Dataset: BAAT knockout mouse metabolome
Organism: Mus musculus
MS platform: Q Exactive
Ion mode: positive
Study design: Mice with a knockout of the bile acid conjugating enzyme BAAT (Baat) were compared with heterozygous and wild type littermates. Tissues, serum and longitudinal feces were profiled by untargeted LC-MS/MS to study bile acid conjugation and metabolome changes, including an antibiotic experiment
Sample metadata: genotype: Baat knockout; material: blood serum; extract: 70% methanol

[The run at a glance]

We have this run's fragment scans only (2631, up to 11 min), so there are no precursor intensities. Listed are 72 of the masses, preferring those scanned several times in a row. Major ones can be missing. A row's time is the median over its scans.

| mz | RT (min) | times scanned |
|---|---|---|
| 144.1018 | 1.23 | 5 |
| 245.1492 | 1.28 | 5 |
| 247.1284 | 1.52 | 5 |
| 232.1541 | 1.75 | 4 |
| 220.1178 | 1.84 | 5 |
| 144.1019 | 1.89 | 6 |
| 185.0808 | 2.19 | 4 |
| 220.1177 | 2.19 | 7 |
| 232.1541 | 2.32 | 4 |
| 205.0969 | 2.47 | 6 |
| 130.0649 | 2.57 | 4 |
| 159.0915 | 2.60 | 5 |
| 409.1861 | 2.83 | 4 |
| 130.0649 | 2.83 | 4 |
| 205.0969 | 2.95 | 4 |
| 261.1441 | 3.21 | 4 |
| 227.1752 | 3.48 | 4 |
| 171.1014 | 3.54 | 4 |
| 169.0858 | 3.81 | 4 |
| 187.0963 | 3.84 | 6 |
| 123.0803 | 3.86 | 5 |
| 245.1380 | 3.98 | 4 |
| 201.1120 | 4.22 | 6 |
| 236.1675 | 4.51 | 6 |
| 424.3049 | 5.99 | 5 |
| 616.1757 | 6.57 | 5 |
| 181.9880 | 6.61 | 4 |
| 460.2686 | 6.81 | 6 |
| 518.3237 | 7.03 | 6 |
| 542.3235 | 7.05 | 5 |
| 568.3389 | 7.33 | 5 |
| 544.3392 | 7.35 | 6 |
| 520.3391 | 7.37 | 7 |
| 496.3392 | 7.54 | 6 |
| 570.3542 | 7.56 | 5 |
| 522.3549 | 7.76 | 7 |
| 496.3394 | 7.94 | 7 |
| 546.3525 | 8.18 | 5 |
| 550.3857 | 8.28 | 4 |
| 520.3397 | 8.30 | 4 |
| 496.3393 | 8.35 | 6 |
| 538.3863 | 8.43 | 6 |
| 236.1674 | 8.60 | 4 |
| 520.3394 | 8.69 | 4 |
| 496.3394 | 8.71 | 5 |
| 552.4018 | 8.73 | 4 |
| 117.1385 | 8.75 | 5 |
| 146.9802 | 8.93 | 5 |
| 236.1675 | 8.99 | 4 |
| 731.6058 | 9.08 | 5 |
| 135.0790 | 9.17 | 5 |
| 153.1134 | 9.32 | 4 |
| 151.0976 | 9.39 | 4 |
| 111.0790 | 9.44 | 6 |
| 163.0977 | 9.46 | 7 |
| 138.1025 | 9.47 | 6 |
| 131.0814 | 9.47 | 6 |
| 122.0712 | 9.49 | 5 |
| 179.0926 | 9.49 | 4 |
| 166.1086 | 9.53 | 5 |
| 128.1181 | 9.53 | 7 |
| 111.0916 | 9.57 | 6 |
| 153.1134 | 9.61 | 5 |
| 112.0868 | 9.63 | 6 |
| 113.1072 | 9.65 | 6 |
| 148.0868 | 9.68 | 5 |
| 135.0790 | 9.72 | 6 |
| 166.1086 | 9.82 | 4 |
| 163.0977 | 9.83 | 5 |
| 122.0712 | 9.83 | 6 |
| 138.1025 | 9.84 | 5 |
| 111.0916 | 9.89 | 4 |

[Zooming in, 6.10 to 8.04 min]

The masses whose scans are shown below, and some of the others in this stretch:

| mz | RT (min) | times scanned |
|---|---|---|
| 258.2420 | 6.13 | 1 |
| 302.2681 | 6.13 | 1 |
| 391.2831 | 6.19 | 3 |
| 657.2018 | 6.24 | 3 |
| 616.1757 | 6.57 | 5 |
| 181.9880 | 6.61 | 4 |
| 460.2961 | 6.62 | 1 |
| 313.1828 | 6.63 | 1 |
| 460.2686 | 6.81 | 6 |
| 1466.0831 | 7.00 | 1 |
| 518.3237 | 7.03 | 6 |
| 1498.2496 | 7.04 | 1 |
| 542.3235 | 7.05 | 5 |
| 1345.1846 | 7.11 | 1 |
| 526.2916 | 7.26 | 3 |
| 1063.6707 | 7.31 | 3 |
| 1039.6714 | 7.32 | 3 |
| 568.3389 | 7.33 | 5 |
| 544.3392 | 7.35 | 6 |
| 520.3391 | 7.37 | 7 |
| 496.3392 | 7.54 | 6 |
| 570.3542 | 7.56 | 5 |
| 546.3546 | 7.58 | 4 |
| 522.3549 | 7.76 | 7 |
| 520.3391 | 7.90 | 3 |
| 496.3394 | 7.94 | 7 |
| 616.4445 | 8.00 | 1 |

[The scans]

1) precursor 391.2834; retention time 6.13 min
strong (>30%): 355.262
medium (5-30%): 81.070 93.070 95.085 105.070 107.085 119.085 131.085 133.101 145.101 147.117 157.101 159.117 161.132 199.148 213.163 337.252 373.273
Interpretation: Level 2: cholic acid | C24H40O5 | [M+H-H2O]+ | OC1CCC2(C)C(C1)CC(O)C1C2CC(O)C2(C)C(C(C)CCC(=O)O)CCC12.
Annotated peaks: 373.273: C24H37O3+ loss of H2O; 355.262: C24H35O2+ loss of 2 H2O; 337.252: C24H33O+ loss of 3 H2O; 213.163: C16H21+; 199.148: C15H19+; 161.132: C12H17+; 159.117: C12H15+; 157.101: C12H13+; 147.117: C11H15+; 145.101: C11H13+; 133.101: C10H13+; 131.085: C10H11+; 119.085: C9H11+; 107.085: C8H11+; 105.070: C8H9+; 95.085: C7H11+; 93.070: C7H9+; 81.070: C6H9+

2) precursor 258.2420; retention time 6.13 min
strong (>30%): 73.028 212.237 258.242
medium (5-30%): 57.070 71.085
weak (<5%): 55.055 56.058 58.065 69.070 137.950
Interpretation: Likely formula C15H31NO2 ([M+H]+, ion C15H32NO2+). Likely class: Carboxylic acids and derivatives.
Annotated peaks: 258.242: precursor; 212.237: C14H30N+ loss of CH2O2; 73.028: C3H5O2+; 71.085: C5H11+; 69.070: C5H9+; 58.065: C3H8N+; 57.070: C4H9+; 55.055: C4H7+

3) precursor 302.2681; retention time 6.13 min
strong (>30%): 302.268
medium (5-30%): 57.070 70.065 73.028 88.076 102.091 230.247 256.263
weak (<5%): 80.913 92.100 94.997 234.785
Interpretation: Likely formula C17H35NO3 ([M+H]+, ion C17H36NO3+).
Annotated peaks: 302.268: precursor; 256.263: C16H34NO+ loss of CH2O2; 230.247: C14H32NO+ loss of C3H4O2; 102.091: C5H12NO+; 88.076: C4H10NO+; 73.028: C3H5O2+; 70.065: C4H8N+; 57.070: C4H9+

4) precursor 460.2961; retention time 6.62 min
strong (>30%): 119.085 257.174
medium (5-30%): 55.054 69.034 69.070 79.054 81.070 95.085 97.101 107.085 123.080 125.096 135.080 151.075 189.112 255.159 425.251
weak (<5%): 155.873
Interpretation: Small ions: 151.075 C9H11O2+, 135.080 C9H11O+, 125.096 C8H13O+, 123.080 C8H11O+, 119.085 C9H11+, 107.085 C8H11+, 97.101 C7H13+, 95.085 C7H11+, 81.070 C6H9+, 79.054 C6H7+, 69.070 C5H9+, 69.034 C4H5O+, 55.054 C4H7+. Formula: undetermined. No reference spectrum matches.

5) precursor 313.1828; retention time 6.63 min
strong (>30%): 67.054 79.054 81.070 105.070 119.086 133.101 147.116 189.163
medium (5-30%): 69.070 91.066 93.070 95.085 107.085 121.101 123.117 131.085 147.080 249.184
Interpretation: Candidate ion formulas, none certain: C17H29O3S+, score 0.83. Assuming C17H29O3S+: assigned ions: 249.184 C16H25O2+, 189.163 C14H21+, 147.116 C11H15+, 147.080 C10H11O+, 133.101 C10H13+, 131.085 C10H11+, 123.117 C9H15+, 121.101 C9H13+, 119.086 C9H11+, 107.085 C8H11+, 105.070 C8H9+, 95.085 C7H11+, 93.070 C7H9+, 81.070 C6H9+, 79.054 C6H7+, 69.070 C5H9+, 67.054 C5H7+. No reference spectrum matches.

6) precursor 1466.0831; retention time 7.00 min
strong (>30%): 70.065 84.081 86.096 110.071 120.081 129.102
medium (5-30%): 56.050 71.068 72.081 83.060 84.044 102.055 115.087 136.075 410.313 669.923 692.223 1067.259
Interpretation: Small ions: 136.075 C8H10NO+, 129.102 C6H13N2O+, 120.081 C8H10N+, 115.087 C5H11N2O+, 110.071 C5H8N3+, 102.055 C4H8NO2+, 86.096 C5H12N+, 84.081 C5H10N+, 84.044 C4H6NO+, 83.060 C4H7N2+, 72.081 C4H10N+, 70.065 C4H8N+, 56.050 C3H6N+. Formula: undetermined. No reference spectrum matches.

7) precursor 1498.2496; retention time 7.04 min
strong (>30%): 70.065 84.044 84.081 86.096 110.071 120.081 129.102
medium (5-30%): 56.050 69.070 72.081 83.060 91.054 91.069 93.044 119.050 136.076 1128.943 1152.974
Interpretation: Small ions: 136.076 C8H10NO+, 129.102 C6H13N2O+, 120.081 C8H10N+, 110.071 C5H8N3+, 93.044 C5H5N2+, 91.054 C7H7+, 86.096 C5H12N+, 84.081 C5H10N+, 84.044 C4H6NO+, 83.060 C4H7N2+, 72.081 C4H10N+, 70.065 C4H8N+, 69.070 C5H9+, 56.050 C3H6N+. Formula: undetermined. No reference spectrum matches.

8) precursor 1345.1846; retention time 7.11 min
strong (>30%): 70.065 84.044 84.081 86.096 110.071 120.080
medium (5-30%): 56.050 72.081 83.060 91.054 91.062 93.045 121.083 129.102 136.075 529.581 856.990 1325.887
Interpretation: Small ions: 136.075 C8H10NO+, 129.102 C6H13N2O+, 120.080 C8H10N+, 110.071 C5H8N3+, 93.045 C5H5N2+, 91.054 C7H7+, 86.096 C5H12N+, 84.081 C5H10N+, 84.044 C4H6NO+, 83.060 C4H7N2+, 72.081 C4H10N+, 70.065 C4H8N+, 56.050 C3H6N+. Formula: undetermined. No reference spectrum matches.

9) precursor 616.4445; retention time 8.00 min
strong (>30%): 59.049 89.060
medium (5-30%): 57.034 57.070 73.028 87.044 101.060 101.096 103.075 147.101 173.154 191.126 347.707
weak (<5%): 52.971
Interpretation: Small ions: 173.154 C10H21O2+, 147.101 C7H15O3+, 103.075 C5H11O2+, 101.096 C6H13O+, 101.060 C5H9O2+, 89.060 C4H9O2+, 87.044 C4H7O2+, 73.028 C3H5O2+, 59.049 C3H7O+, 57.070 C4H9+, 57.034 C3H5O+. Formula: undetermined. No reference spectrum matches.

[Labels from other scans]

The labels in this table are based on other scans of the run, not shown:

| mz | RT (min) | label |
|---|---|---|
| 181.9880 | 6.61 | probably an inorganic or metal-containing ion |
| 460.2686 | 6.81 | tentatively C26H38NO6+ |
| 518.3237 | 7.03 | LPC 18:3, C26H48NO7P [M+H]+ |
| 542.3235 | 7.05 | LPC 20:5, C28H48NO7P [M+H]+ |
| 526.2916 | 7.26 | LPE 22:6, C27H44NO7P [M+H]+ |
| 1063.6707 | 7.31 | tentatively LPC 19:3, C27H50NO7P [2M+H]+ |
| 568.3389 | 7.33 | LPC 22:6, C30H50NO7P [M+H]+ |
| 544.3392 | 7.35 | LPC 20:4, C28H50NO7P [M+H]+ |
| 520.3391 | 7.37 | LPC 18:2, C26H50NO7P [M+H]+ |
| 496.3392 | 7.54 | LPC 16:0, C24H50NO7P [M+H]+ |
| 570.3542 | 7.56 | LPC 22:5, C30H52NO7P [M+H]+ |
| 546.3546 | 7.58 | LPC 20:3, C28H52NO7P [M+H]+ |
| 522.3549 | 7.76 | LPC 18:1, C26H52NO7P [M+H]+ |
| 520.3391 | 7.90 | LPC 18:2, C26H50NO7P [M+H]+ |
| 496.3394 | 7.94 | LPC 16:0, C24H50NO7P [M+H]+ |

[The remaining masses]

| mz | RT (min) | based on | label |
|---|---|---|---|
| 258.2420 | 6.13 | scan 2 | probably C15H31NO2 [M+H]+ |
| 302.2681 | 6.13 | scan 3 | probably C17H35NO3 [M+H]+ |
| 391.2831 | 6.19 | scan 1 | putatively cholic acid, C24H40O5 [M+H-H2O]+ |
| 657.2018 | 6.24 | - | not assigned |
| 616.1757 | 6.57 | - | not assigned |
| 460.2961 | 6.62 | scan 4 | not assigned |
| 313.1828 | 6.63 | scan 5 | not assigned |
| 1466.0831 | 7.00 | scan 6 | not assigned |
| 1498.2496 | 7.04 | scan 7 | not assigned |
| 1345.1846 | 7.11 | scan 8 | not assigned |
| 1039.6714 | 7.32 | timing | probably [2M+H]+ of the molecule that gives 520.3391 (LPC 18:2) |
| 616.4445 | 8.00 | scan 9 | not assigned |

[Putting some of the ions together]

- At 7.37 min, 2 masses probably come from one molecule, LPC 18:2 (C26H50NO7P): 520.3391 [M+H]+ and 1039.6714 [2M+H]+.